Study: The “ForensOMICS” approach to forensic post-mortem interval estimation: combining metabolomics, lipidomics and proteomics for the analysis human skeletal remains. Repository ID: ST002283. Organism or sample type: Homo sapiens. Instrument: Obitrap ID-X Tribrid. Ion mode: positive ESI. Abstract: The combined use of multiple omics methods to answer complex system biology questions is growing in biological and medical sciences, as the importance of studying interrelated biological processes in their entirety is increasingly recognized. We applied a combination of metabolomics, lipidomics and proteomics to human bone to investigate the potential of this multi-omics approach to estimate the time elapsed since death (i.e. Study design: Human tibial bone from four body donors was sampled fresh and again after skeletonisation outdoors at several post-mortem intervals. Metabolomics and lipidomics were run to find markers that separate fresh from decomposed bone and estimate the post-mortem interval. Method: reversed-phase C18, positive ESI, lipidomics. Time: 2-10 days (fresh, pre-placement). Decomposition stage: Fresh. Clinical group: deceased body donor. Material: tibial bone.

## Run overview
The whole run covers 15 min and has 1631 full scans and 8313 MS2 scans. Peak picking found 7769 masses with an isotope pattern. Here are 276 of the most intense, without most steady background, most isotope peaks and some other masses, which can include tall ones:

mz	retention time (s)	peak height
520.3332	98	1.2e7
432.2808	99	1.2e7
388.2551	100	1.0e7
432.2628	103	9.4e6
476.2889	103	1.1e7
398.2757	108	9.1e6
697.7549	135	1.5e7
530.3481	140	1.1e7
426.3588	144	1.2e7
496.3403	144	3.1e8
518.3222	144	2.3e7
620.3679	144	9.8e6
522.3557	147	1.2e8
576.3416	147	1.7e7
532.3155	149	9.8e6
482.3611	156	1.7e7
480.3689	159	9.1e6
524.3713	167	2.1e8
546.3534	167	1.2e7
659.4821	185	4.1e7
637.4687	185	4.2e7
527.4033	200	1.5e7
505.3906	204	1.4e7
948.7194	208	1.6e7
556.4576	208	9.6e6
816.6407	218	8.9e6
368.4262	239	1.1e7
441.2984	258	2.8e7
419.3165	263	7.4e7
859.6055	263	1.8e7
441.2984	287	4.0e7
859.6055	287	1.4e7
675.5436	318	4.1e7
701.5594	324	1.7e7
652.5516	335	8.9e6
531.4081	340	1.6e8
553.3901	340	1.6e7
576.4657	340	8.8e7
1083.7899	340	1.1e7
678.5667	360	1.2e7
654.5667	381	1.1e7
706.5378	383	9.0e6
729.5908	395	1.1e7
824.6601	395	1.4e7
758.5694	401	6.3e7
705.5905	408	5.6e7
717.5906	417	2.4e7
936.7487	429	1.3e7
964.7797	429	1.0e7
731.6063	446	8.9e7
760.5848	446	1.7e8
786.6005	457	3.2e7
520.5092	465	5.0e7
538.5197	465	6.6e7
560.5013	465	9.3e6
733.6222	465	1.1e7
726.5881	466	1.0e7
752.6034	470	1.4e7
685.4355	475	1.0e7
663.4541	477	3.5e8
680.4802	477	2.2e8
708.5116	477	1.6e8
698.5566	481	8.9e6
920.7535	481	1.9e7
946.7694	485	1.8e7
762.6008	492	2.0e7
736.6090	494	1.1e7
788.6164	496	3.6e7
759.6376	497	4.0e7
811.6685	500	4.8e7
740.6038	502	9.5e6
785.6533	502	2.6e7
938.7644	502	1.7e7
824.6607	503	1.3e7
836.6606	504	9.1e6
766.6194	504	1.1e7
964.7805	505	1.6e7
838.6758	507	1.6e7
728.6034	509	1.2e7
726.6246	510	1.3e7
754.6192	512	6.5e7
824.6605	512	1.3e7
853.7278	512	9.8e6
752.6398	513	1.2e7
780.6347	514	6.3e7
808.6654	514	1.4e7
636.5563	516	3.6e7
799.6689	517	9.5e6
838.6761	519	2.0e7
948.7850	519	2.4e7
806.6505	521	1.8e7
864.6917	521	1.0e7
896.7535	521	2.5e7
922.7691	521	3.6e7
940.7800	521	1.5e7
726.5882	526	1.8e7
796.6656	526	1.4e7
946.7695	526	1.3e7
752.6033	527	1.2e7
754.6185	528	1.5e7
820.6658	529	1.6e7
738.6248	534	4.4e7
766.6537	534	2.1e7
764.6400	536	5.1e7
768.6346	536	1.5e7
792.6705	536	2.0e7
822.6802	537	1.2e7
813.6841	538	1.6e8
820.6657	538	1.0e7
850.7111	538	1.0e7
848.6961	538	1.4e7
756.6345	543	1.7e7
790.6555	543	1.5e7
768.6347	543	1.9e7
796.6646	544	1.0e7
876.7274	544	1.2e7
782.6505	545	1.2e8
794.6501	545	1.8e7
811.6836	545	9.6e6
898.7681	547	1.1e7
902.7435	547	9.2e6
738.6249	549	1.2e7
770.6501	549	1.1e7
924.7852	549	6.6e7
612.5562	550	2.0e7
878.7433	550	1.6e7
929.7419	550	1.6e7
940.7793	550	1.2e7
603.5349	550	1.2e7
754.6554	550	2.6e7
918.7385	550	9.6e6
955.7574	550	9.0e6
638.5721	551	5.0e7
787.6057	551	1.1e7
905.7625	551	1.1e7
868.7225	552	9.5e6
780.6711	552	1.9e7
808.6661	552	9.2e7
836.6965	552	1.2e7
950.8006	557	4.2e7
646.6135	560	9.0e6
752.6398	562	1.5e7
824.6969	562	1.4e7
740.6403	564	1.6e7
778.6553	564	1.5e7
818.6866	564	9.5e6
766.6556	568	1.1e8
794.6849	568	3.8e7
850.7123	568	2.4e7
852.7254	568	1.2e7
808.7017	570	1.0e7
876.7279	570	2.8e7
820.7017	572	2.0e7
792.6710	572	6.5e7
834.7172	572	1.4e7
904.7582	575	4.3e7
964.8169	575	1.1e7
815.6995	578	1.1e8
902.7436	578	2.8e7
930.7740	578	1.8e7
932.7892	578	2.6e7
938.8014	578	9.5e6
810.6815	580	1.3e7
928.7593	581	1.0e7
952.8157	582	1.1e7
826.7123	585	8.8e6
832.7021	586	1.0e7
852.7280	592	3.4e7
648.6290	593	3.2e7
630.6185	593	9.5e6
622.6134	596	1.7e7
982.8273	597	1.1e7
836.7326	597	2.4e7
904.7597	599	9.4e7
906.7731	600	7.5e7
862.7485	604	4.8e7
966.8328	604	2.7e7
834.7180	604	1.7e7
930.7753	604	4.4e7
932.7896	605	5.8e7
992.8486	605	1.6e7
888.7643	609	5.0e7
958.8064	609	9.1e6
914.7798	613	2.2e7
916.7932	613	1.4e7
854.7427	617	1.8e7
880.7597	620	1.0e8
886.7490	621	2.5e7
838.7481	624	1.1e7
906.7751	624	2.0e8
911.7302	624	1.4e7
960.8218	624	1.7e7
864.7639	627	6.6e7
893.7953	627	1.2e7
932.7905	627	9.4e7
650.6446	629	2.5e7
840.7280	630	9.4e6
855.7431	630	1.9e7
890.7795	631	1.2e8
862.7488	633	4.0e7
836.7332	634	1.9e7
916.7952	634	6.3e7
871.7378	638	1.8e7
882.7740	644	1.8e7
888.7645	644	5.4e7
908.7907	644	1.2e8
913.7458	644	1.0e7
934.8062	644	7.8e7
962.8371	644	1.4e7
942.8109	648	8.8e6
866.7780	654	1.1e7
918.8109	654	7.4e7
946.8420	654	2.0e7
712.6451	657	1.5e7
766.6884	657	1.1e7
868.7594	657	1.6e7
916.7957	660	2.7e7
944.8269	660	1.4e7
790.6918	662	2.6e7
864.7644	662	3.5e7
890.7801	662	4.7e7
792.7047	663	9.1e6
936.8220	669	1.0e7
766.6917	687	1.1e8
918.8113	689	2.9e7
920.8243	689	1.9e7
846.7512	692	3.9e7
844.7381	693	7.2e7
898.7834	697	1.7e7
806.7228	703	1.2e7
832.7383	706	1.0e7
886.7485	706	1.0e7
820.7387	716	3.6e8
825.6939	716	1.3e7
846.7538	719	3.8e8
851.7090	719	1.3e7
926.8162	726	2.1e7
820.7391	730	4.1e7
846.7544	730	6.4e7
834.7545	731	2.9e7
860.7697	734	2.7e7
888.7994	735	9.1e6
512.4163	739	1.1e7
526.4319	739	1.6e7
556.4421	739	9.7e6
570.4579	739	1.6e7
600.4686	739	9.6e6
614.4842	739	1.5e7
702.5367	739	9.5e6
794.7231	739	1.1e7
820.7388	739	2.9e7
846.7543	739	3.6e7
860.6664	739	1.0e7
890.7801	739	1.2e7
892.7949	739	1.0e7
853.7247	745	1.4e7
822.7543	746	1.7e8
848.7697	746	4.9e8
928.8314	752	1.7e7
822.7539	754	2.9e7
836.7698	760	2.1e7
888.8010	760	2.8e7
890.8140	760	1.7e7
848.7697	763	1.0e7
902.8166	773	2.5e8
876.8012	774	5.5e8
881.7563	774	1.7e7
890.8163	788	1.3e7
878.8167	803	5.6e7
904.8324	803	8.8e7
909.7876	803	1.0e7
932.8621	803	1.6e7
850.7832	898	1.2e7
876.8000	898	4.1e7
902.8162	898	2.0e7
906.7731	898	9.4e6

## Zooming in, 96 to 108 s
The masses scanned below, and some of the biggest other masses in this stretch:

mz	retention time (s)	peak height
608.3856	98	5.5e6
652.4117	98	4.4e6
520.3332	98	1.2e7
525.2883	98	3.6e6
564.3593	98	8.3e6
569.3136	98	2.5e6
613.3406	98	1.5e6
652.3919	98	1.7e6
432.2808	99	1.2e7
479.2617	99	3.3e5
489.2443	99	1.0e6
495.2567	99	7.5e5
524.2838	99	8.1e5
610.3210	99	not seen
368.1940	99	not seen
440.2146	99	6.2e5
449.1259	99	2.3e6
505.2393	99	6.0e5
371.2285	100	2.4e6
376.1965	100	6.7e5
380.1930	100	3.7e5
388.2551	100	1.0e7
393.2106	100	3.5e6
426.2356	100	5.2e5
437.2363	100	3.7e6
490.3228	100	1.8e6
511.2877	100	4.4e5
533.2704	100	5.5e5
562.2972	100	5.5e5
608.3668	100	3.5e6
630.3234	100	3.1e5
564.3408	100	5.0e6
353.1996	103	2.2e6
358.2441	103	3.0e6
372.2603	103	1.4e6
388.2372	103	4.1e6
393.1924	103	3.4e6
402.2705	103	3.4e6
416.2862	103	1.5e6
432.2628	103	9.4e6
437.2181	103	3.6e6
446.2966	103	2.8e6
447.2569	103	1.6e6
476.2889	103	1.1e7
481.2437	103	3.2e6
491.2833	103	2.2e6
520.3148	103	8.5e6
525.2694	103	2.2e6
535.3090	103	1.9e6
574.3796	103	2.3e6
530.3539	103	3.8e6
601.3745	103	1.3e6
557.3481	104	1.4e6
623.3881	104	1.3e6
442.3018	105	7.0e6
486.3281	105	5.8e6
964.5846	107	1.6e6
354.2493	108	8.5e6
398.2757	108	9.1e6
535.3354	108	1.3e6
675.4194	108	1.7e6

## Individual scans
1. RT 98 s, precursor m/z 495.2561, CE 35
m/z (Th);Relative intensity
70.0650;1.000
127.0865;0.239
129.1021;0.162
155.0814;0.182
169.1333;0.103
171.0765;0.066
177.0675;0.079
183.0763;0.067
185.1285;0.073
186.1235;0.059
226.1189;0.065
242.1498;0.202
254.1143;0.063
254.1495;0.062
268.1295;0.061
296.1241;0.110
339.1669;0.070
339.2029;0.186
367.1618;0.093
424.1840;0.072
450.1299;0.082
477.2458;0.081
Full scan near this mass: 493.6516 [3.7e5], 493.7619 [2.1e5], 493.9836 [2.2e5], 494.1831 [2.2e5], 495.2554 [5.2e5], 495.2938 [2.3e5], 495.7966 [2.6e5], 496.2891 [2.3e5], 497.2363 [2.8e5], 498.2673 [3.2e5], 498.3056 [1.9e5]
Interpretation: Tentative composition C22H35N6O7+.
Peak formulas, by exact mass:
70.0650: C4H8N+
127.0865: C6H11N2O+
129.1021: C6H13N2O+
155.0814: C7H11N2O2+
169.1333: C9H17N2O+
171.0765: C7H11N2O3+
183.0763: C8H11N2O3+
185.1285: C9H17N2O2+
186.1235: C8H16N3O2+
226.1189: C10H16N3O3+
242.1498: C11H20N3O3+
254.1495: C12H20N3O3+
268.1295: C12H18N3O4+
296.1241: C13H18N3O5+
339.2029: C16H27N4O4+
477.2458: C22H33N6O6+ (loss of H2O)

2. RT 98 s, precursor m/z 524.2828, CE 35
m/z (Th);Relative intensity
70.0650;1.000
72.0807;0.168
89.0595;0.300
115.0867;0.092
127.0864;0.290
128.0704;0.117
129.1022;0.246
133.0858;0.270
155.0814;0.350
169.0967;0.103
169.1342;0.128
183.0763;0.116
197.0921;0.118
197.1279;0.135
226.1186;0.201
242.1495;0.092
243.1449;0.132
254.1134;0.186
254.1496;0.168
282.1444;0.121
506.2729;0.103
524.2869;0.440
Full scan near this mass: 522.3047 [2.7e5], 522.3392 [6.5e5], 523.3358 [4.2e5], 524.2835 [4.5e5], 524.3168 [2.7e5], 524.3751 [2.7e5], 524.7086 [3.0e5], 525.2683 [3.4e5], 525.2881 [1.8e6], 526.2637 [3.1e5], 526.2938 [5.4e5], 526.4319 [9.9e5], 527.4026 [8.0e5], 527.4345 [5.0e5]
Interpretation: By mass alone: 155.0814 C7H11N2O2+, 129.1022 C6H13N2O+, 128.0704 C6H10NO2+, 127.0864 C6H11N2O+, 115.0867 C5H11N2O+, 89.0595 C4H9O2+, 72.0807 C4H10N+, 70.0650 C4H8N+. Commonly read as 89.0595 (polyethylene glycol unit), 70.0650 (proline immonium), though other structures fit. Formula: undetermined. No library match. The spectrum may be mixed.

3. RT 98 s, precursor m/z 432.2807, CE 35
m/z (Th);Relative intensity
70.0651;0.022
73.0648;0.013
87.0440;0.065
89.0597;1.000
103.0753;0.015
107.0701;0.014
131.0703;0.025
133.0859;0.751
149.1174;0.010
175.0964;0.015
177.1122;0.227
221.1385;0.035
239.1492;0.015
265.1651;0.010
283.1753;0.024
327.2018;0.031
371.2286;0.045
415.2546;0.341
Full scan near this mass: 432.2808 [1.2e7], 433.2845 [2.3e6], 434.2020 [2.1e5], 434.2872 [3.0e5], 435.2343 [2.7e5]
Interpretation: Tentatively Nonaethylene glycol, OCCOCCOCCOCCOCCOCCOCCOCCOCCO (C18H38O10, [M+NH4]+). Class: Organooxygen compounds.
Peak formulas, by exact mass:
87.0440: C4H7O2+
89.0597: C4H9O2+
177.1122: C8H17O4+
371.2286: C16H35O9+ (loss of C2H7NO)
415.2546: C18H39O10+ (loss of NH3)
Structure candidates for C18H38O10 [M+NH4]+, most likely first:
Nonaethylene glycol, OCCOCCOCCOCCOCCOCCOCCOCCOCCO 61%
other 39%

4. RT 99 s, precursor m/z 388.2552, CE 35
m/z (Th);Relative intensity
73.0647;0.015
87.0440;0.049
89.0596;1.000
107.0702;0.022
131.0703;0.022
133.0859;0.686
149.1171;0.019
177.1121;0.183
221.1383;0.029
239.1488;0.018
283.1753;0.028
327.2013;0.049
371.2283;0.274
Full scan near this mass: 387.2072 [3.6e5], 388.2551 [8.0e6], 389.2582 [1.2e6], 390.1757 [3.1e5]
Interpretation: Tentatively Octaethylene glycol, OCCOCCOCCOCCOCCOCCOCCOCCO (C16H34O9, [M+NH4]+). Class: Organooxygen compounds.
Peak formulas, by exact mass:
87.0440: C4H7O2+
89.0596: C4H9O2+
177.1121: C8H17O4+
327.2013: C14H31O8+ (loss of C2H7NO)
371.2283: C16H35O9+ (loss of NH3)
Structure candidates for C16H34O9 [M+NH4]+, most likely first:
Octaethylene glycol, OCCOCCOCCOCCOCCOCCOCCOCCO 51%
other 49%

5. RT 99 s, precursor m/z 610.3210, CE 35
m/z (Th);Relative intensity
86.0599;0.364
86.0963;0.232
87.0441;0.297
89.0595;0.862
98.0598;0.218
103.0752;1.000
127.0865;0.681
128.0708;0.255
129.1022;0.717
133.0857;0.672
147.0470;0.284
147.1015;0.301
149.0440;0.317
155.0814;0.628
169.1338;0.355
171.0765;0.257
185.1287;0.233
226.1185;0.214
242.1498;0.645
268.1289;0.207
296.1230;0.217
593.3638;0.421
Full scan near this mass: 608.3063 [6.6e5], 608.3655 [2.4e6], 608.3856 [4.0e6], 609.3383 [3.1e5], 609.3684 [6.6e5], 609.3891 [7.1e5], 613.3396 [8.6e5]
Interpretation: By mass alone: 169.1338 C9H17N2O+, 155.0814 C7H11N2O2+, 147.1015 C7H15O3+, 129.1022 C6H13N2O+, 128.0708 C6H10NO2+, 127.0865 C6H11N2O+, 103.0752 C5H11O2+, 98.0598 C5H8NO+, 89.0595 C4H9O2+, 87.0441 C4H7O2+, 86.0963 C5H12N+, 86.0599 C4H8NO+. Commonly read as 89.0595 (polyethylene glycol unit), 86.0963 (leucine or isoleucine immonium), though other structures fit. Formula: undetermined. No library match.

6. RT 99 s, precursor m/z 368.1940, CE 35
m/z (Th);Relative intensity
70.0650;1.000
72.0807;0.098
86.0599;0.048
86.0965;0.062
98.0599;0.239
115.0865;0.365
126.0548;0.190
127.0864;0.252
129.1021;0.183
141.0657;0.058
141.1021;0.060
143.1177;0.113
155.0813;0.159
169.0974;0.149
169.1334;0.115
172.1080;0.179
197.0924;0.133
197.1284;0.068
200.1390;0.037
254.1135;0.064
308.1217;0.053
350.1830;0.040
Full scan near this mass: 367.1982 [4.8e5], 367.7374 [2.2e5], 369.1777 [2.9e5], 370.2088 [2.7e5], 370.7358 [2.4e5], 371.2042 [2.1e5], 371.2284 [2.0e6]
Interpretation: Ion C16H26N5O5+, likely [M+H]+ of C16H25N5O5; structure open. Class: Polypeptides.
Peak formulas, by exact mass:
70.0650: C4H8N+
72.0807: C4H10N+
86.0599: C4H8NO+
86.0965: C5H12N+
98.0599: C5H8NO+
115.0865: C5H11N2O+
126.0548: C6H8NO2+
127.0864: C6H11N2O+
129.1021: C6H13N2O+
141.0657: C6H9N2O2+
141.1021: C7H13N2O+
143.1177: C7H15N2O+
155.0813: C7H11N2O2+
169.0974: C8H13N2O2+
169.1334: C9H17N2O+
172.1080: C7H14N3O2+
197.0924: C9H13N2O3+
197.1284: C10H17N2O2+
254.1135: C11H16N3O4+
350.1830: C16H24N5O4+ (loss of H2O)
Structure candidates for C16H25N5O5 [M+H]+, most likely first:
CC(NC(=O)C1CCCN1C=O)C(=O)NCC(=O)N1CCCC1C(N)=O (in silico) 20%
other 80%

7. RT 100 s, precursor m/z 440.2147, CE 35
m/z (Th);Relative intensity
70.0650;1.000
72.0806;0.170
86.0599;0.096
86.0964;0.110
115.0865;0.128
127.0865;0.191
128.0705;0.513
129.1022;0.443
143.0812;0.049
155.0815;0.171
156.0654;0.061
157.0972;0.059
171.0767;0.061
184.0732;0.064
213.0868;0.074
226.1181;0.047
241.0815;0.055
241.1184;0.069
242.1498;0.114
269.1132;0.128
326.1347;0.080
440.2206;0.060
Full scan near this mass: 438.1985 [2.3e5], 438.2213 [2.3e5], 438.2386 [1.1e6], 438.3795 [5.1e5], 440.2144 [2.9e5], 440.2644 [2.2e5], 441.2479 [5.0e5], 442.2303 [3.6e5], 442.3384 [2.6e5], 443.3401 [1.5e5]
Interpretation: By mass alone: 157.0972 C7H13N2O2+, 156.0654 C7H10NO3+, 155.0815 C7H11N2O2+, 129.1022 C6H13N2O+, 128.0705 C6H10NO2+, 127.0865 C6H11N2O+, 115.0865 C5H11N2O+, 86.0964 C5H12N+, 86.0599 C4H8NO+, 72.0806 C4H10N+, 70.0650 C4H8N+. Commonly read as 70.0650 (proline immonium), though other structures fit. Formula candidates: C19H30N5O7+ 0.31. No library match.

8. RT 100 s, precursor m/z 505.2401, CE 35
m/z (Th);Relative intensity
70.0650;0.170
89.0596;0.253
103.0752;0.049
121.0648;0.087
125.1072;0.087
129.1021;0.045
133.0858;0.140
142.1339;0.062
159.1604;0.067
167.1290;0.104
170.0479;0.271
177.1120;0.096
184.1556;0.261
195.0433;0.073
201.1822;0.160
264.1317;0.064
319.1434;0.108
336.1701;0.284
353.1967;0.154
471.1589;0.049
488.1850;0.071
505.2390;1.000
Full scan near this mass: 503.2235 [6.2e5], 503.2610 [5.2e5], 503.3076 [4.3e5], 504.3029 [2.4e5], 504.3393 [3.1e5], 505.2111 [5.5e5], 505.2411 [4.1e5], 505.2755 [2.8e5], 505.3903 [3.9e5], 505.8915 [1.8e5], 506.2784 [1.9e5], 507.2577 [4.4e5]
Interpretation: By mass alone: 159.1604 C7H19N4+, 129.1021 C6H13N2O+, 125.1072 C7H13N2+, 121.0648 C8H9O+, 103.0752 C5H11O2+, 89.0596 C4H9O2+, 70.0650 C4H8N+. Commonly read as 89.0596 (polyethylene glycol unit), 70.0650 (proline immonium), though other structures fit. Formula: undetermined. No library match. The spectrum may be mixed.

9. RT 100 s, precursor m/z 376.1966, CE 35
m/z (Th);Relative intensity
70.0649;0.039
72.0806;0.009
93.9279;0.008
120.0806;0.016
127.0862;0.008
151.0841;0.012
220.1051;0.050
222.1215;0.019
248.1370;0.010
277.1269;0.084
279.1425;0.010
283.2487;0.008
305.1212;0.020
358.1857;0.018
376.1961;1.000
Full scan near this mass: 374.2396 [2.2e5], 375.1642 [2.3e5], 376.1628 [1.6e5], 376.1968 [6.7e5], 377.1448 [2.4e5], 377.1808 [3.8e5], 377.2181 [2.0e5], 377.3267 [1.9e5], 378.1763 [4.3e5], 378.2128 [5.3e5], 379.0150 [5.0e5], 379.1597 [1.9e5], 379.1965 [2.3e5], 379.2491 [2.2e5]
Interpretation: Precursor loses H2O to 358.1857. By mass alone: 120.0806 C8H10N+, 72.0806 C4H10N+, 70.0649 C4H8N+. Commonly read as 120.0806 (phenylalanine immonium), 70.0649 (proline immonium), though other structures fit. Formula: undetermined. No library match.

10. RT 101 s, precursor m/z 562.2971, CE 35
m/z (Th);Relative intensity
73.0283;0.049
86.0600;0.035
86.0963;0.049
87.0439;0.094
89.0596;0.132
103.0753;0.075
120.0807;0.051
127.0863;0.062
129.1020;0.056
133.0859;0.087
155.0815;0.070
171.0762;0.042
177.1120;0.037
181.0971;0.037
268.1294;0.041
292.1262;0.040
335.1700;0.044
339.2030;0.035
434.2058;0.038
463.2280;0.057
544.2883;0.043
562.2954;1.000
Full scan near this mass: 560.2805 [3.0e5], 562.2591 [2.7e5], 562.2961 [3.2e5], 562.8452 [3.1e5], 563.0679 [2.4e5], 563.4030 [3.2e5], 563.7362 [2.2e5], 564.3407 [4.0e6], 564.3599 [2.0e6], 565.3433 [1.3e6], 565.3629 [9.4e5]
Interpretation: By mass alone: 171.0762 C7H11N2O3+, 155.0815 C7H11N2O2+, 129.1020 C6H13N2O+, 127.0863 C6H11N2O+, 120.0807 C8H10N+, 103.0753 C5H11O2+, 89.0596 C4H9O2+, 87.0439 C4H7O2+, 86.0963 C5H12N+, 86.0600 C4H8NO+, 73.0283 C3H5O2+. Commonly read as 120.0807 (phenylalanine immonium), 89.0596 (polyethylene glycol unit), 86.0963 (leucine or isoleucine immonium), though other structures fit. Formula: undetermined. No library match. The spectrum may be mixed.

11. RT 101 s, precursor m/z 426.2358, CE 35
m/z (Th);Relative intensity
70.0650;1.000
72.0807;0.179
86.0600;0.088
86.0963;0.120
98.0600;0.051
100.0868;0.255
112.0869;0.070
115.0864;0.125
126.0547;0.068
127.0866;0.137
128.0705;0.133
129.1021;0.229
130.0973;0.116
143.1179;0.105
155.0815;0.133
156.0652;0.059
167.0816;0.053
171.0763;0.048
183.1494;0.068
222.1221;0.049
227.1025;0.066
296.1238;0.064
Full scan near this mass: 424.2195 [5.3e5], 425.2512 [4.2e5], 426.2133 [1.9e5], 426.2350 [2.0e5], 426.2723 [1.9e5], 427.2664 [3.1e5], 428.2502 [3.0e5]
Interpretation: By mass alone: 167.0816 C8H11N2O2+, 156.0652 C7H10NO3+, 155.0815 C7H11N2O2+, 143.1179 C7H15N2O+, 130.0973 C5H12N3O+, 129.1021 C6H13N2O+, 128.0705 C6H10NO2+, 127.0866 C6H11N2O+, 126.0547 C6H8NO2+, 115.0864 C5H11N2O+, 100.0868 C4H10N3+, 98.0600 C5H8NO+, 86.0963 C5H12N+, 86.0600 C4H8NO+, 72.0807 C4H10N+, 70.0650 C4H8N+. Commonly read as 70.0650 (proline immonium), though other structures fit. Formula: undetermined. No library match. The spectrum may be mixed.

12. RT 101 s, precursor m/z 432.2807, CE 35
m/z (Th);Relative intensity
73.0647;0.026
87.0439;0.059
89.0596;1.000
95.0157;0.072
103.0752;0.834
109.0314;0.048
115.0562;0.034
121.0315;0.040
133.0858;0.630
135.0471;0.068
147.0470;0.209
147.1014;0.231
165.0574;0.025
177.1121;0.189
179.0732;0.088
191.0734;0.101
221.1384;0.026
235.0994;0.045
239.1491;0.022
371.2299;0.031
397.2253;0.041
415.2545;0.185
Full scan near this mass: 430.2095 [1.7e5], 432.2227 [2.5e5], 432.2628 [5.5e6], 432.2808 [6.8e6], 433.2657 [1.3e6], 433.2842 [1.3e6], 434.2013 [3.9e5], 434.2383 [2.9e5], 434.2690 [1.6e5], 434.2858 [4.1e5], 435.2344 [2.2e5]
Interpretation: Tentatively Nonaethylene glycol, OCCOCCOCCOCCOCCOCCOCCOCCOCCO (C18H38O10, [M+NH4]+).
Peak formulas, by exact mass:
87.0439: C4H7O2+
89.0596: C4H9O2+
103.0752: C5H11O2+
147.1014: C7H15O3+
177.1121: C8H17O4+
415.2545: C18H39O10+ (loss of NH3)
Structure candidates for C18H38O10 [M+NH4]+, most likely first:
Nonaethylene glycol, OCCOCCOCCOCCOCCOCCOCCOCCOCCO 60%
COCCOCCOCCOCCOCCOCCOCCOCCOCO 6%
other 34%

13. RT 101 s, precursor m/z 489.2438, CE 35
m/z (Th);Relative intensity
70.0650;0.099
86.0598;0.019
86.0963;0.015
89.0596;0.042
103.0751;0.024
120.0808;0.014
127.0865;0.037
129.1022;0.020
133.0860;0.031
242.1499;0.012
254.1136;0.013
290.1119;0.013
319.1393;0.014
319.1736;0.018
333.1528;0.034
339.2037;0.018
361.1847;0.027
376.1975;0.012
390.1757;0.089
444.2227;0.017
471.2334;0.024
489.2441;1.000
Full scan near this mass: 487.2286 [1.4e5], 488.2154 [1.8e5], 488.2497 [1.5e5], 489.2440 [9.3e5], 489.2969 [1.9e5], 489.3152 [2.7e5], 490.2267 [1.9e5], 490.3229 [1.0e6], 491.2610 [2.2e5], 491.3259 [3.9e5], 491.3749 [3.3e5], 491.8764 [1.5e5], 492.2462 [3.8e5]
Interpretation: Precursor loses H2O to 471.2334, CH3NO to 444.2227. By mass alone: 129.1022 C6H13N2O+, 127.0865 C6H11N2O+, 120.0808 C8H10N+, 103.0751 C5H11O2+, 89.0596 C4H9O2+, 86.0963 C5H12N+, 86.0598 C4H8NO+, 70.0650 C4H8N+. Commonly read as 89.0596 (polyethylene glycol unit), 70.0650 (proline immonium), though other structures fit. Formula: undetermined. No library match.

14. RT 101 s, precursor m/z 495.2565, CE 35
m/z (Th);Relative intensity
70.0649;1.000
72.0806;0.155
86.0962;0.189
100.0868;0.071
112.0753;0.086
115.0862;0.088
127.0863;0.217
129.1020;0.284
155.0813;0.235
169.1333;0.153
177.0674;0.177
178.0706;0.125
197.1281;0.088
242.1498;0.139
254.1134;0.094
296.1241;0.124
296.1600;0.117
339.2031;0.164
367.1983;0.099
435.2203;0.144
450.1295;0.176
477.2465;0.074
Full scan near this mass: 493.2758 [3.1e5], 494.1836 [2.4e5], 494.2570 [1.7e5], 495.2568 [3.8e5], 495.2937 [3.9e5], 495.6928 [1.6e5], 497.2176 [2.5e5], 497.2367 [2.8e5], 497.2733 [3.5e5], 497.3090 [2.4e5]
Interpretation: By mass alone: 169.1333 C9H17N2O+, 155.0813 C7H11N2O2+, 129.1020 C6H13N2O+, 127.0863 C6H11N2O+, 115.0862 C5H11N2O+, 100.0868 C4H10N3+, 86.0962 C5H12N+, 72.0806 C4H10N+, 70.0649 C4H8N+. Commonly read as 86.0962 (leucine or isoleucine immonium), 70.0649 (proline immonium), though other structures fit. Formula: undetermined. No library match. The spectrum may be mixed.

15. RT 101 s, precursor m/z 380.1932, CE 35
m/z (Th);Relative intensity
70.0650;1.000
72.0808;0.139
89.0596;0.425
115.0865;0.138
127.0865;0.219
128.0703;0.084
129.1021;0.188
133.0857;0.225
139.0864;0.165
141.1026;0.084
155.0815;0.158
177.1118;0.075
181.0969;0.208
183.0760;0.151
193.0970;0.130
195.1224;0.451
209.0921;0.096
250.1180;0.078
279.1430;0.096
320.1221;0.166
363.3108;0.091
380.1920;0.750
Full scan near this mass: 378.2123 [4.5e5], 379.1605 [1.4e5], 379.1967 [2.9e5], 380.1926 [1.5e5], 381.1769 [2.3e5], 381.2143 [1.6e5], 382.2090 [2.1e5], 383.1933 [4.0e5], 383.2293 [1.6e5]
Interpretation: By mass alone: 155.0815 C7H11N2O2+, 141.1026 C7H13N2O+, 139.0864 C7H11N2O+, 129.1021 C6H13N2O+, 128.0703 C6H10NO2+, 127.0865 C6H11N2O+, 115.0865 C5H11N2O+, 89.0596 C4H9O2+, 72.0808 C4H10N+, 70.0650 C4H8N+. Commonly read as 89.0596 (polyethylene glycol unit), 70.0650 (proline immonium), though other structures fit. Formula: undetermined. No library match.

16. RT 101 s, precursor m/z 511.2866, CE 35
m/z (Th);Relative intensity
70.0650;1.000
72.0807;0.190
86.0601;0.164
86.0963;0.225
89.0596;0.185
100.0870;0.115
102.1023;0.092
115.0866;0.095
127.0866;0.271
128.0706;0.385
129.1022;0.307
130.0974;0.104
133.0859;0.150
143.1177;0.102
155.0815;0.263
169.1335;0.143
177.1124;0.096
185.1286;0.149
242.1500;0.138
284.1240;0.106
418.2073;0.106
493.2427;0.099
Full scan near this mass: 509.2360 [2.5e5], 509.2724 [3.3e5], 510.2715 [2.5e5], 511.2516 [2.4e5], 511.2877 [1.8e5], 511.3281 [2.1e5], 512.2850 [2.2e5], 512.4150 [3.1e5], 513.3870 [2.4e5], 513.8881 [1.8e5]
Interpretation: By mass alone: 169.1335 C9H17N2O+, 155.0815 C7H11N2O2+, 143.1177 C7H15N2O+, 130.0974 C5H12N3O+, 129.1022 C6H13N2O+, 128.0706 C6H10NO2+, 127.0866 C6H11N2O+, 115.0866 C5H11N2O+, 102.1023 C4H12N3+, 89.0596 C4H9O2+, 86.0963 C5H12N+, 86.0601 C4H8NO+, 72.0807 C4H10N+, 70.0650 C4H8N+. Commonly read as 89.0596 (polyethylene glycol unit), 86.0963 (leucine or isoleucine immonium), 70.0650 (proline immonium), though other structures fit. Formula: undetermined. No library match. The spectrum may be mixed.

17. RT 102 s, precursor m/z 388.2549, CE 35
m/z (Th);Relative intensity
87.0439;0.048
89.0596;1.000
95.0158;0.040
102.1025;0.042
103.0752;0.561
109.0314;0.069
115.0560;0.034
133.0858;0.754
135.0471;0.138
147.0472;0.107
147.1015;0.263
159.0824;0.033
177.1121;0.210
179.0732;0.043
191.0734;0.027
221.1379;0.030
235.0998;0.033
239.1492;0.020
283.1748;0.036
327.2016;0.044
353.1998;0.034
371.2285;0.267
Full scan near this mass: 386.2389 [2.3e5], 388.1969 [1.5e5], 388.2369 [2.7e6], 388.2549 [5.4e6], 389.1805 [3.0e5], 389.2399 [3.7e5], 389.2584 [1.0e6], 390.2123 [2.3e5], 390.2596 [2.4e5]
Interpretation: Likely Octaethylene glycol, OCCOCCOCCOCCOCCOCCOCCOCCO (C16H34O9, [M+NH4]+).
Peak formulas, by exact mass:
87.0439: C4H7O2+
89.0596: C4H9O2+ (piece *CCOCCO)
103.0752: C5H11O2+
147.1015: C7H15O3+
177.1121: C8H17O4+ (piece *CCOCCOCCOCCO)
327.2016: C14H31O8+ (piece *OCCOCCOCCOCCOCCOCCOCCO)
371.2285: C16H35O9+ (loss of NH3)
Structure candidates for C16H34O9 [M+NH4]+, most likely first:
Octaethylene glycol, OCCOCCOCCOCCOCCOCCOCCOCCO 87%
other 13%

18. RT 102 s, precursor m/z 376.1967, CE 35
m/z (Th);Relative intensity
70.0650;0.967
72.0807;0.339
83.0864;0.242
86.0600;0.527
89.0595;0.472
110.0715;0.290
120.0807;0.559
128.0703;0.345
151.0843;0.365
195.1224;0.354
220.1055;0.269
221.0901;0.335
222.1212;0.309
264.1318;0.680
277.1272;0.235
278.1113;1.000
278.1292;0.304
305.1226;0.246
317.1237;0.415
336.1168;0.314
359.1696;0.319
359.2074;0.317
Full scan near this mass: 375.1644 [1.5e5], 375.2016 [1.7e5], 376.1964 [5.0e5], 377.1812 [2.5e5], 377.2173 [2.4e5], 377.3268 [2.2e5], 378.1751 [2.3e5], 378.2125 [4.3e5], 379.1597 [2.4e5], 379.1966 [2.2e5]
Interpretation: Precursor loses NH3 to 359.1696, C3H9N to 317.1237. By mass alone: 128.0703 C6H10NO2+, 120.0807 C8H10N+, 89.0595 C4H9O2+, 86.0600 C4H8NO+, 72.0807 C4H10N+, 70.0650 C4H8N+. Commonly read as 120.0807 (phenylalanine immonium), 89.0595 (polyethylene glycol unit), 70.0650 (proline immonium), though other structures fit. Formula: undetermined. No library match.

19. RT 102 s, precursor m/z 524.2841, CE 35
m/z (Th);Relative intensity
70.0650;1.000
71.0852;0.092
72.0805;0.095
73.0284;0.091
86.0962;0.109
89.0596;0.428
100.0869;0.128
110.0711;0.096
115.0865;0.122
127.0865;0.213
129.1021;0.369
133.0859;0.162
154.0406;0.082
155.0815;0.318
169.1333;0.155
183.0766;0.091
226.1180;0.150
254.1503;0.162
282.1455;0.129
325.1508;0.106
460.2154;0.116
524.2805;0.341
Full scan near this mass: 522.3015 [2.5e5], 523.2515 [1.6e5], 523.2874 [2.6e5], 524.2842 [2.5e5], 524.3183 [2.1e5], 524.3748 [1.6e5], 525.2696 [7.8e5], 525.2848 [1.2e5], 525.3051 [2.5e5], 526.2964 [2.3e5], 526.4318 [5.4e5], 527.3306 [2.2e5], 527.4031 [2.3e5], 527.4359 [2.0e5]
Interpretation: Tentative composition C22H47KNO10+. Another ion of the same compound would help confirm this. The spectrum may be mixed.
Peak formulas, by exact mass:
70.0650: C4H8N+
71.0852: C5H11+
72.0805: C4H10N+
73.0284: C3H5O2+
86.0962: C5H12N+
89.0596: C4H9O2+
254.1503: C12H25KNO2+
282.1455: C13H25KNO3+
524.2805: C22H47KNO10+ (precursor)

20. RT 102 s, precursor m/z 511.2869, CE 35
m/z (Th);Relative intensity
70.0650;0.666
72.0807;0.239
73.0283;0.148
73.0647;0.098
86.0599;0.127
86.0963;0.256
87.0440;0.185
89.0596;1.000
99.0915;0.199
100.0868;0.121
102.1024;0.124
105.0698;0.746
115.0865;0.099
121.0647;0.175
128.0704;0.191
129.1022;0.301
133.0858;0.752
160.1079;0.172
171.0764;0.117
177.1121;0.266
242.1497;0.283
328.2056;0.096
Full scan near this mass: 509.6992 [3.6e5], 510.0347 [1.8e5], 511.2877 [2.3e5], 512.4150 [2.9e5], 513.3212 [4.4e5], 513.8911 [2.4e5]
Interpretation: Tentative composition C23H39N6O7+. This spectrum alone may not be enough to confirm it.
Peak formulas, by exact mass:
70.0650: C4H8N+
72.0807: C4H10N+
73.0283: C3H5O2+
73.0647: C4H9O+
86.0599: C4H8NO+
86.0963: C5H12N+
87.0440: C4H7O2+
89.0596: C4H9O2+
99.0915: C5H11N2+
100.0868: C4H10N3+
102.1024: C4H12N3+
105.0698: C8H9+
115.0865: C5H11N2O+
121.0647: C8H9O+
128.0704: C6H10NO2+
129.1022: C6H13N2O+
160.1079: C6H14N3O2+
171.0764: C7H11N2O3+
177.1121: C8H17O4+
242.1497: C11H20N3O3+

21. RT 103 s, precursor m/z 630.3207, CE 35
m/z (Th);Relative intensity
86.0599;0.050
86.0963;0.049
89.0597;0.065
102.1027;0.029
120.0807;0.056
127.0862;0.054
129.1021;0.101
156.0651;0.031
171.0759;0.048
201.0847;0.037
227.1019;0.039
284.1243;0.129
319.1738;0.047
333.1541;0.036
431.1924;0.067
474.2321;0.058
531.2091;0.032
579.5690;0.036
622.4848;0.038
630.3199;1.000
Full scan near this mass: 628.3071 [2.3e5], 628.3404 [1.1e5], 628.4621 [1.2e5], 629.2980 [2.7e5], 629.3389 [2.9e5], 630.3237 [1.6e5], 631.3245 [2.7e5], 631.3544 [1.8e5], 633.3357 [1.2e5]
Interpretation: By mass alone: 171.0759 C7H11N2O3+, 156.0651 C7H10NO3+, 129.1021 C6H13N2O+, 120.0807 C8H10N+, 102.1027 C4H12N3+, 89.0597 C4H9O2+, 86.0963 C5H12N+, 86.0599 C4H8NO+. Commonly read as 120.0807 (phenylalanine immonium), 89.0597 (polyethylene glycol unit), 86.0963 (leucine or isoleucine immonium), though other structures fit. Formula: undetermined. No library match.

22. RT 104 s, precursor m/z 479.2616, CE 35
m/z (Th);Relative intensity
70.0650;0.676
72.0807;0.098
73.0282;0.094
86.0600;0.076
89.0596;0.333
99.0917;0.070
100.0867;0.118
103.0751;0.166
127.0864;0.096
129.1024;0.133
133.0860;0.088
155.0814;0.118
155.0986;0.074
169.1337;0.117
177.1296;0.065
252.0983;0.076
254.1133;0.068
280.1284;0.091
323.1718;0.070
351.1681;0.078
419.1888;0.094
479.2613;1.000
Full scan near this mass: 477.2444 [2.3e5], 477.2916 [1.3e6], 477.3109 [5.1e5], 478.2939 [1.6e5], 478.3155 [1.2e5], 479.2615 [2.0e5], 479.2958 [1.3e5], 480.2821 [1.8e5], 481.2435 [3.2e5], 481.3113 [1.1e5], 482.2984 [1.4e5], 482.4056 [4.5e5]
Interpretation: By mass alone: 169.1337 C9H17N2O+, 155.0814 C7H11N2O2+, 129.1024 C6H13N2O+, 127.0864 C6H11N2O+, 103.0751 C5H11O2+, 100.0867 C4H10N3+, 99.0917 C5H11N2+, 89.0596 C4H9O2+, 86.0600 C4H8NO+, 73.0282 C3H5O2+, 72.0807 C4H10N+, 70.0650 C4H8N+. Commonly read as 89.0596 (polyethylene glycol unit), 70.0650 (proline immonium), though other structures fit. Formula candidates: C22H35N6O6+ 0.13. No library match.

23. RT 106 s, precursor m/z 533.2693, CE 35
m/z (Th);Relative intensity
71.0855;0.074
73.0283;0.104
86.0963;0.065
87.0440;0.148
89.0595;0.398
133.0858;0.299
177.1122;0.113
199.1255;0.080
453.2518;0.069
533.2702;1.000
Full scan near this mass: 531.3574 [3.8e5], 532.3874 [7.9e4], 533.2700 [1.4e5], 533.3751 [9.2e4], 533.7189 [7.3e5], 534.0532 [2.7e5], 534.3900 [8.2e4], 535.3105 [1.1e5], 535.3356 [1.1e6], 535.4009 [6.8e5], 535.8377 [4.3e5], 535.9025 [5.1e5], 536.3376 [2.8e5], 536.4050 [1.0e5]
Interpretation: By mass alone: 89.0595 C4H9O2+, 87.0440 C4H7O2+, 86.0963 C5H12N+, 73.0283 C3H5O2+, 71.0855 C5H11+. Commonly read as 89.0595 (polyethylene glycol unit), 86.0963 (leucine or isoleucine immonium), though other structures fit. Formula: undetermined. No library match. The spectrum may be mixed.

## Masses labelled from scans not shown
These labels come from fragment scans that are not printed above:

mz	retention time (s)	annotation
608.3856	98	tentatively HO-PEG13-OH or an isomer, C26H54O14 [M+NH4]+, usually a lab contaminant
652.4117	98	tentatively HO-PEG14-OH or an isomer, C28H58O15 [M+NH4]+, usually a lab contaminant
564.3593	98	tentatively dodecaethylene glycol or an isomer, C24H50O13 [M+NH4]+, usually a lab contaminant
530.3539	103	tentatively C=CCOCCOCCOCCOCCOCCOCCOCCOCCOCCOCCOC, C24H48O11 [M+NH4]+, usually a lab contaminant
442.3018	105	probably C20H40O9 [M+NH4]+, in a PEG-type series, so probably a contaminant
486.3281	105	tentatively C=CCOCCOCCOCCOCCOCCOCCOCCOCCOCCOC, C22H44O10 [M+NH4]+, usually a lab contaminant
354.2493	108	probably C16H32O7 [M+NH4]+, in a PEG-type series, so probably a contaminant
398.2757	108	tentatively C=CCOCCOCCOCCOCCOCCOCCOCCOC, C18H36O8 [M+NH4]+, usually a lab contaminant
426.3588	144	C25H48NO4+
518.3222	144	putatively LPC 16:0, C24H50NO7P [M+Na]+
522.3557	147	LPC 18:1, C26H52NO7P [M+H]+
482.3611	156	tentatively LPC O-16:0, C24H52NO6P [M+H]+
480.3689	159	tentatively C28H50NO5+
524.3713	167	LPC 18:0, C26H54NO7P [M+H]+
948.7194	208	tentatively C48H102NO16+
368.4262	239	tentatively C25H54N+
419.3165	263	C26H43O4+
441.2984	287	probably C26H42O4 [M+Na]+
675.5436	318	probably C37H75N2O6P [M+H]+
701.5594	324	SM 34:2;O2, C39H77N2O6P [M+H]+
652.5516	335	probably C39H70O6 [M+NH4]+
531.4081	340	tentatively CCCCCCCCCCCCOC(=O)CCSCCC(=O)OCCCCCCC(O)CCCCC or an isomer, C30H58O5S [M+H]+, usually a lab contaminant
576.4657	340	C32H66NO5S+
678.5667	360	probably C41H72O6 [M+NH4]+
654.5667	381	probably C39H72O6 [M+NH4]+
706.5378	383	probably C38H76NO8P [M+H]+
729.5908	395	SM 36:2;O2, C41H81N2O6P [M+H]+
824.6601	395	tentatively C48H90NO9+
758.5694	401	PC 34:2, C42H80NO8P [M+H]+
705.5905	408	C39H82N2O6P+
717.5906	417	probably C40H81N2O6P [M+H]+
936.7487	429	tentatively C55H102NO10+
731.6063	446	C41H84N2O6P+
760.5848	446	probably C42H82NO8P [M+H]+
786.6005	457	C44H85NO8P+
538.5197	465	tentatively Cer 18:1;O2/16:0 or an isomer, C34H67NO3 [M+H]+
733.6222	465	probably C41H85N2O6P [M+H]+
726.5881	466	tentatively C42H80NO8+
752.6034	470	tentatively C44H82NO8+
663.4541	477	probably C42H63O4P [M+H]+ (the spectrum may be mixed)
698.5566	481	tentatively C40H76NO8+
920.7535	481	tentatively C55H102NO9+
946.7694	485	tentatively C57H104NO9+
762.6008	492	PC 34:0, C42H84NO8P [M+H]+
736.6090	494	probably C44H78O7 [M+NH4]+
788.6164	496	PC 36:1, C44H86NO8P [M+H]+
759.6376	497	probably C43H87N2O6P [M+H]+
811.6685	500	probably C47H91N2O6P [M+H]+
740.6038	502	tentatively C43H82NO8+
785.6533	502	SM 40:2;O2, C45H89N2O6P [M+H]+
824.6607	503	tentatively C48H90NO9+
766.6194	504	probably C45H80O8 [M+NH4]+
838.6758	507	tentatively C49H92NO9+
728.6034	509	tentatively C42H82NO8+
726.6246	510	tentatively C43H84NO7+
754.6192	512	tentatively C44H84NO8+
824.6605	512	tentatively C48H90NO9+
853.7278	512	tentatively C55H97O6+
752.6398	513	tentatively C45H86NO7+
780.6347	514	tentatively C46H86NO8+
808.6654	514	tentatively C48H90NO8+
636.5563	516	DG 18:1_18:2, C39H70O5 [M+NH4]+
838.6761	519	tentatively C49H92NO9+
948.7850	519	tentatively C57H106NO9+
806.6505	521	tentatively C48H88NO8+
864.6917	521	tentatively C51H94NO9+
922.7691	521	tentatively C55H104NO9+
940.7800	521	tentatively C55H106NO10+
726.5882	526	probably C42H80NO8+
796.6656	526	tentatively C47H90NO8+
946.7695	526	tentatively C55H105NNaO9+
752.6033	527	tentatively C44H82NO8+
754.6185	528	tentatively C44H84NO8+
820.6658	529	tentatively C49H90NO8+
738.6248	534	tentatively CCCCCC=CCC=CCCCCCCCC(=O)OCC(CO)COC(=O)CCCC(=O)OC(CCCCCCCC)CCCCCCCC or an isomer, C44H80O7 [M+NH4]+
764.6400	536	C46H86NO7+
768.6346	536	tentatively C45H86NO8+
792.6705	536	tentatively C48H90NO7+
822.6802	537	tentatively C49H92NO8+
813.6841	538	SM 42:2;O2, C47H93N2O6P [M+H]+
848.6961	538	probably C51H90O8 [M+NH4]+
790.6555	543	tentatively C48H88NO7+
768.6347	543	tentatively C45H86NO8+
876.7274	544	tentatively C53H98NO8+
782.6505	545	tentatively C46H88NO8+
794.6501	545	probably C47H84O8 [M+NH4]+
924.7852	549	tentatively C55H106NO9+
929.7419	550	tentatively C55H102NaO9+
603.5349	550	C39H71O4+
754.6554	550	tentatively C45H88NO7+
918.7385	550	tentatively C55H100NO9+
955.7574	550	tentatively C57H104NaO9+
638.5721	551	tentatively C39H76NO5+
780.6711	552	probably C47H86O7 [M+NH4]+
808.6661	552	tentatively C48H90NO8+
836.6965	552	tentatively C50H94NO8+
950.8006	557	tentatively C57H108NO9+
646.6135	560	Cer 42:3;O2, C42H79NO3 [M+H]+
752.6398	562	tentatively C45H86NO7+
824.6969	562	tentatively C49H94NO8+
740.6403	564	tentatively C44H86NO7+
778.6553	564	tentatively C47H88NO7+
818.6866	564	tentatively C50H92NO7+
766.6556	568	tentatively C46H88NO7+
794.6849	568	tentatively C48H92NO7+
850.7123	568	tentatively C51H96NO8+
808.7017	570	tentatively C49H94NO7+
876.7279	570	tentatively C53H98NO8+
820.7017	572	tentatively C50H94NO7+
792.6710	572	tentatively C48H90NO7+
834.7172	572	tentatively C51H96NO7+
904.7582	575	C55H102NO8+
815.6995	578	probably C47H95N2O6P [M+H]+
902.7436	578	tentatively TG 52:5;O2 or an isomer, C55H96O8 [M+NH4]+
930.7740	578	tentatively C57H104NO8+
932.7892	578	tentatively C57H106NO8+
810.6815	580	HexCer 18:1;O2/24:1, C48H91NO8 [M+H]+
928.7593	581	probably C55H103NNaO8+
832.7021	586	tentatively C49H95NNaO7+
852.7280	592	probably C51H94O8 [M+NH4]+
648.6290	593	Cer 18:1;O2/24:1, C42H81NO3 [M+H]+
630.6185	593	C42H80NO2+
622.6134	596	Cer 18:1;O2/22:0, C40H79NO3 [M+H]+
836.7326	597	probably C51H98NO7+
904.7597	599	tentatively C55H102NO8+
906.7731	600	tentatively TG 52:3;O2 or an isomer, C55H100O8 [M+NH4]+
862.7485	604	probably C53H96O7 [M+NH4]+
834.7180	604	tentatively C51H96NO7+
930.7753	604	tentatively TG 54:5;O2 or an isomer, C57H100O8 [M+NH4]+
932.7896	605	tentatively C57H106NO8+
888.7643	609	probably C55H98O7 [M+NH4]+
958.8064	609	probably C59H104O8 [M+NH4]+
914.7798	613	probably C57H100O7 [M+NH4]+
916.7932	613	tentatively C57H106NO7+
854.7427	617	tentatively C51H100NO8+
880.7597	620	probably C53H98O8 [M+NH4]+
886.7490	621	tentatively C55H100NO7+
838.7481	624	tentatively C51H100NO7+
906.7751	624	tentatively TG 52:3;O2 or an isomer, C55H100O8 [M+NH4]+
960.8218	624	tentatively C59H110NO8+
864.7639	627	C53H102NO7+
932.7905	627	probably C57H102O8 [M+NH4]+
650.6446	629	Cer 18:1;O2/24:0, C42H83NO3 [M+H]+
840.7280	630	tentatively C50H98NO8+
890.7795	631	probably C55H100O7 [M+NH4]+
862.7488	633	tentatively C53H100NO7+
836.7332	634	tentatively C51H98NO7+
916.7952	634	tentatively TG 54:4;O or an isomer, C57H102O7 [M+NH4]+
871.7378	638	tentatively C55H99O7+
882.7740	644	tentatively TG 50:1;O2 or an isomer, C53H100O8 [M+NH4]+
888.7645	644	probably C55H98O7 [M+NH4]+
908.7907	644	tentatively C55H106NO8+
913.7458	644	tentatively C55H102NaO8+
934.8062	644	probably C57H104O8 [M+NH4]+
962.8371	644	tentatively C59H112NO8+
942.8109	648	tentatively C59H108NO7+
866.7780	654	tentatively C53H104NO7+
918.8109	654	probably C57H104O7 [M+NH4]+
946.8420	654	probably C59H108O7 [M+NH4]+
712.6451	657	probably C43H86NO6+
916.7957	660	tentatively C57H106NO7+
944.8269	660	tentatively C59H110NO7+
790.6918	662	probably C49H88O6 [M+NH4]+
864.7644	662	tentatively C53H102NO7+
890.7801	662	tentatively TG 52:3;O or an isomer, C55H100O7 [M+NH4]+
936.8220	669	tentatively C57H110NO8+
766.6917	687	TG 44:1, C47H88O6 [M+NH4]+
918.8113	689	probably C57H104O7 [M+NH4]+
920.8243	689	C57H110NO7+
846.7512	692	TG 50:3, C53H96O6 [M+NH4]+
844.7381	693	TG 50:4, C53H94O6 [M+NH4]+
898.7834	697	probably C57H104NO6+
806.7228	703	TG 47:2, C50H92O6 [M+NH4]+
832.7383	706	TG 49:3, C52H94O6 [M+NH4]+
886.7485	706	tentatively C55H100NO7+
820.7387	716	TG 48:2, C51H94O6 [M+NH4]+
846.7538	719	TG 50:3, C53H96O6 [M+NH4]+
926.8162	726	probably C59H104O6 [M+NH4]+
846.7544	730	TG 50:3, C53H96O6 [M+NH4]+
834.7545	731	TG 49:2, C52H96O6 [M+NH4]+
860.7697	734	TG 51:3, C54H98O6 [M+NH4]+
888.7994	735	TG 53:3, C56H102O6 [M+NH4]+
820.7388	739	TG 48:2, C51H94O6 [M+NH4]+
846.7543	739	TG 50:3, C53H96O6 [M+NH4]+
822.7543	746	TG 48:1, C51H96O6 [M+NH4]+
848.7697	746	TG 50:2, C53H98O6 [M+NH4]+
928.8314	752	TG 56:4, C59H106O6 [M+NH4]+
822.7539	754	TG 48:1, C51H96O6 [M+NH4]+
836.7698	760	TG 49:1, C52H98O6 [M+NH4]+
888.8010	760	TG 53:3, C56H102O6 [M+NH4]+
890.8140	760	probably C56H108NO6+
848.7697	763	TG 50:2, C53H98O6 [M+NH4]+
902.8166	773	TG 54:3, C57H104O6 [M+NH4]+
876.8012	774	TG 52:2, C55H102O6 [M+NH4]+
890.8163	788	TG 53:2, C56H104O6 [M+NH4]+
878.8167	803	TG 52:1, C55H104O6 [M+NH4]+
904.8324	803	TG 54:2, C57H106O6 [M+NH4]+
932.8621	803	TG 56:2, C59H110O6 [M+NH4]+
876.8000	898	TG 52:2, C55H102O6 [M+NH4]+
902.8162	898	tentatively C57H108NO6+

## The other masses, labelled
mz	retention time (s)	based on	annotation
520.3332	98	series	probably an ethoxylated polymer, one of a series with steps of C2H4O
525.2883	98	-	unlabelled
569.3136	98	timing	probably [M+Na]+ of the molecule that gives 564.3593 (tentatively dodecaethylene glycol or an isomer), usually a lab contaminant
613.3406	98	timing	probably [M+Na]+ of the molecule that gives 608.3856 (tentatively HO-PEG13-OH or an isomer), usually a lab contaminant
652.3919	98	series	probably an ethoxylated polymer, one of a series with steps of C2H4O
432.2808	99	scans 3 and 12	tentatively Nonaethylene glycol, C18H38O10 [M+NH4]+, usually a lab contaminant
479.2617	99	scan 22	unlabelled
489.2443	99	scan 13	unlabelled
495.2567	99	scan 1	tentatively C22H35N6O7+
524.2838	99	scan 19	tentatively C22H47KNO10+ (the spectrum may be mixed)
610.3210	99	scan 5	unlabelled
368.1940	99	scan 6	probably C16H25N5O5 [M+H]+ (not in the survey scan, so doubtful)
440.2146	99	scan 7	unlabelled
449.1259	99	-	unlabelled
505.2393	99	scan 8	unlabelled
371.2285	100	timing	probably [M+H]+ of the molecule that gives 388.2551 (likely Octaethylene glycol), usually a lab contaminant
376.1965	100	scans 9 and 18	unlabelled
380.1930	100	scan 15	unlabelled
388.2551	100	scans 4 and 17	likely Octaethylene glycol, C16H34O9 [M+NH4]+, usually a lab contaminant
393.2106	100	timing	probably [M+Na]+ of the molecule that gives 388.2551 (likely Octaethylene glycol), usually a lab contaminant
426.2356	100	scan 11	unlabelled
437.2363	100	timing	probably [M+Na]+ of the molecule that gives 432.2808 (tentatively Nonaethylene glycol), usually a lab contaminant
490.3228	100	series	probably an ethoxylated polymer, one of a series with steps of C2H4O
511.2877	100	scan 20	tentatively C23H39N6O7+
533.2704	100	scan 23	unlabelled
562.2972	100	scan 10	unlabelled
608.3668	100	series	probably an ethoxylated polymer, one of a series with steps of C2H4O
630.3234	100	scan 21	unlabelled
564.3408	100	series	probably an ethoxylated polymer, one of a series with steps of C2H4O
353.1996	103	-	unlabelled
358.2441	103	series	probably an ethoxylated polymer, one of a series with steps of C2H4O
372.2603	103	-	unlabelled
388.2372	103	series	probably an ethoxylated polymer, one of a series with steps of C2H4O
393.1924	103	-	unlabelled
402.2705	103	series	probably an ethoxylated polymer, one of a series with steps of C2H4O
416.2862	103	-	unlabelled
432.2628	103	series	probably an ethoxylated polymer, one of a series with steps of C2H4O
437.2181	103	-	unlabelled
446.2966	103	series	probably an ethoxylated polymer, one of a series with steps of C2H4O
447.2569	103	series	probably an ethoxylated polymer, one of a series with steps of C2H4O
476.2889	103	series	probably an ethoxylated polymer, one of a series with steps of C2H4O
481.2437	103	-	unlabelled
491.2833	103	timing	probably [M+Na]+ of the molecule that gives 486.3281 (tentatively C=CCOCCOCCOCCOCCOCCOCCOCCOCCOCCOC), usually a lab contaminant
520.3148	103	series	probably an ethoxylated polymer, one of a series with steps of C2H4O
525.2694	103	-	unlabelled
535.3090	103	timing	probably [M+Na]+ of the molecule that gives 530.3539 (tentatively C=CCOCCOCCOCCOCCOCCOCCOCCOCCOCCOCCOC), usually a lab contaminant
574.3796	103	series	probably an ethoxylated polymer, one of a series with steps of C2H4O
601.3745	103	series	probably an ethoxylated polymer, one of a series with steps of C2H4O
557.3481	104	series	probably an ethoxylated polymer, one of a series with steps of C2H4O
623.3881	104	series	probably an ethoxylated polymer, one of a series with steps of C2H4O
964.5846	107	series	probably an ethoxylated polymer, one of a series with steps of C2H4O
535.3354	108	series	probably an ethoxylated polymer, one of a series with steps of C2H4O
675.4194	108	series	probably an ethoxylated polymer, one of a series with steps of C2H4O
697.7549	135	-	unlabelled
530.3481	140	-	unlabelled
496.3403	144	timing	probably [M+H]+ of the molecule that gives 518.3222 (putatively LPC 16:0)
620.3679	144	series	probably an ethoxylated polymer, one of a series with steps of C2H4O
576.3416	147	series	probably an ethoxylated polymer, one of a series with steps of C2H4O
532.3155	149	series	probably an ethoxylated polymer, one of a series with steps of C2H4O
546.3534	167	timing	probably [M+Na]+ of the molecule that gives 524.3713 (LPC 18:0)
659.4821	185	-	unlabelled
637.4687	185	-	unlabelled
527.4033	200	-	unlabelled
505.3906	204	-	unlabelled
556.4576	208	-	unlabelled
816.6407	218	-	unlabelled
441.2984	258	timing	probably [M+Na]+ of the molecule that gives 419.3165 (C26H42O4)
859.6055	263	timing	probably [2M+Na]+ of the molecule that gives 419.3165 (C26H42O4)
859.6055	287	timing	probably [2M+Na]+ of the molecule that gives 441.2984 (C26H42O4)
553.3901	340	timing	probably [M+Na]+ of the molecule that gives 531.4081 (tentatively CCCCCCCCCCCCOC(=O)CCSCCC(=O)OCCCCCCC(O)CCCCC or an isomer), usually a lab contaminant
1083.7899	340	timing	probably [2M+Na]+ of the molecule that gives 531.4081 (tentatively CCCCCCCCCCCCOC(=O)CCSCCC(=O)OCCCCCCC(O)CCCCC or an isomer), usually a lab contaminant
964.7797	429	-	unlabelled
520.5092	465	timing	probably [M+H-H2O]+ of the molecule that gives 538.5197 (tentatively Cer 18:1;O2/16:0 or an isomer)
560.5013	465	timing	probably [M+Na]+ of the molecule that gives 538.5197 (tentatively Cer 18:1;O2/16:0 or an isomer)
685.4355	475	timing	probably [M+Na]+ of the molecule that gives 663.4541 (C42H63O4P)
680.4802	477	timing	probably [M+NH4]+ of the molecule that gives 663.4541 (C42H63O4P)
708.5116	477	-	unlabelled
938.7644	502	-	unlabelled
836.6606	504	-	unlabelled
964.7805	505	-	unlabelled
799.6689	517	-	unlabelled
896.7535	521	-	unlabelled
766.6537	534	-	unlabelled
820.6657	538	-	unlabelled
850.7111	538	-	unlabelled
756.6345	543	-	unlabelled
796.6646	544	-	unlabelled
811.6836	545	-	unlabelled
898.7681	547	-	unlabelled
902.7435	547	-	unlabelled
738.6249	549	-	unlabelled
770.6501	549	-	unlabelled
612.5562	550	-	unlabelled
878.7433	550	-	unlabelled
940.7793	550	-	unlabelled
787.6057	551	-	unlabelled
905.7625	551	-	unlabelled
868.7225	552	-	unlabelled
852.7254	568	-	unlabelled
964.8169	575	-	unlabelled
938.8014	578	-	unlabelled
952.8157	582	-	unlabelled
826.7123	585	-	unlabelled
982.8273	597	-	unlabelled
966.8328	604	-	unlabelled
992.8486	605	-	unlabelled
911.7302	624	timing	probably [M+Na]+ of the molecule that gives 906.7751 (tentatively TG 52:3;O2 or an isomer)
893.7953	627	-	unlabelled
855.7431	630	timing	probably [M+H-H2O]+ of the molecule that gives 890.7795 (C55H100O7)
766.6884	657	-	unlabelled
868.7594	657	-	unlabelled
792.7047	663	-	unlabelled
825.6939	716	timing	probably [M+Na]+ of the molecule that gives 820.7387 (TG 48:2)
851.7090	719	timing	probably [M+Na]+ of the molecule that gives 846.7538 (TG 50:3)
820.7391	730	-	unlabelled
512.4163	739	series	probably an ethoxylated polymer, one of a series with steps of C2H4O
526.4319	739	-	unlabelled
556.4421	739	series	probably an ethoxylated polymer, one of a series with steps of C2H4O
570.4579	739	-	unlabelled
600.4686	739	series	probably an ethoxylated polymer, one of a series with steps of C2H4O
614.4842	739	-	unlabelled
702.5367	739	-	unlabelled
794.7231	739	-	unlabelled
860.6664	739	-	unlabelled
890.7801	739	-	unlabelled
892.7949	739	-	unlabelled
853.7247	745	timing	probably [M+Na]+ of the molecule that gives 848.7697 (TG 50:2)
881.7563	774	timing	probably [M+Na]+ of the molecule that gives 876.8012 (TG 52:2)
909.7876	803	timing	probably [M+Na]+ of the molecule that gives 904.8324 (TG 54:2)
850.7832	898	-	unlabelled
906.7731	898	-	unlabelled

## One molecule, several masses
- At 98 s, 2 masses probably come from one molecule, tentatively HO-PEG13-OH or an isomer (C26H54O14), usually a lab contaminant: 608.3856 [M+NH4]+ and 613.3406 [M+Na]+.
- At 98 s, 2 masses probably come from one molecule, tentatively dodecaethylene glycol or an isomer (C24H50O13), usually a lab contaminant: 564.3593 [M+NH4]+ and 569.3136 [M+Na]+.
- At 99 s, 2 masses probably come from one molecule, tentatively Nonaethylene glycol (C18H38O10), usually a lab contaminant: 432.2808 [M+NH4]+ and 437.2363 [M+Na]+.
- At 100 s, 3 masses probably come from one molecule, likely Octaethylene glycol (C16H34O9), usually a lab contaminant: 388.2551 [M+NH4]+, 371.2285 [M+H]+ and 393.2106 [M+Na]+.
- At 103 s, 2 masses probably come from one molecule, tentatively C=CCOCCOCCOCCOCCOCCOCCOCCOCCOCCOCCOC (C24H48O11), usually a lab contaminant: 530.3539 [M+NH4]+ and 535.3090 [M+Na]+.
- At 105 s, 2 masses probably come from one molecule, tentatively C=CCOCCOCCOCCOCCOCCOCCOCCOCCOCCOC (C22H44O10), usually a lab contaminant: 486.3281 [M+NH4]+ and 491.2833 [M+Na]+.
- At 144 s, 2 masses probably come from one molecule, putatively LPC 16:0 (C24H50NO7P): 518.3222 [M+Na]+ and 496.3403 [M+H]+.
- At 167 s, 2 masses probably come from one molecule, LPC 18:0 (C26H54NO7P): 524.3713 [M+H]+ and 546.3534 [M+Na]+.
- At 263 s, 3 masses probably come from one molecule, C26H42O4: 419.3165 [M+H]+, 441.2984 [M+Na]+ and 859.6055 [2M+Na]+.
- At 287 s, 2 masses probably come from one molecule, C26H42O4: 441.2984 [M+Na]+ and 859.6055 [2M+Na]+.
- At 340 s, 3 masses probably come from one molecule, tentatively CCCCCCCCCCCCOC(=O)CCSCCC(=O)OCCCCCCC(O)CCCCC or an isomer (C30H58O5S), usually a lab contaminant: 531.4081 [M+H]+, 553.3901 [M+Na]+ and 1083.7899 [2M+Na]+.
- At 465 s, 3 masses probably come from one molecule, tentatively Cer 18:1;O2/16:0 or an isomer (C34H67NO3): 538.5197 [M+H]+, 560.5013 [M+Na]+ and 520.5092 [M+H-H2O]+.
- At 477 s, 3 masses probably come from one molecule, C42H63O4P: 663.4541 [M+H]+, 685.4355 [M+Na]+ and 680.4802 [M+NH4]+.
- At 624 s, 2 masses probably come from one molecule, tentatively TG 52:3;O2 or an isomer (C55H100O8): 906.7751 [M+NH4]+ and 911.7302 [M+Na]+.
- At 631 s, 2 masses probably come from one molecule, C55H100O7: 890.7795 [M+NH4]+ and 855.7431 [M+H-H2O]+.
- At 716 s, 2 masses probably come from one molecule, TG 48:2 (C51H94O6): 820.7387 [M+NH4]+ and 825.6939 [M+Na]+.
- At 719 s, 2 masses probably come from one molecule, TG 50:3 (C53H96O6): 846.7538 [M+NH4]+ and 851.7090 [M+Na]+.
- At 746 s, 2 masses probably come from one molecule, TG 50:2 (C53H98O6): 848.7697 [M+NH4]+ and 853.7247 [M+Na]+.
- At 774 s, 2 masses probably come from one molecule, TG 52:2 (C55H102O6): 876.8012 [M+NH4]+ and 881.7563 [M+Na]+.
- At 803 s, 2 masses probably come from one molecule, TG 54:2 (C57H106O6): 904.8324 [M+NH4]+ and 909.7876 [M+Na]+.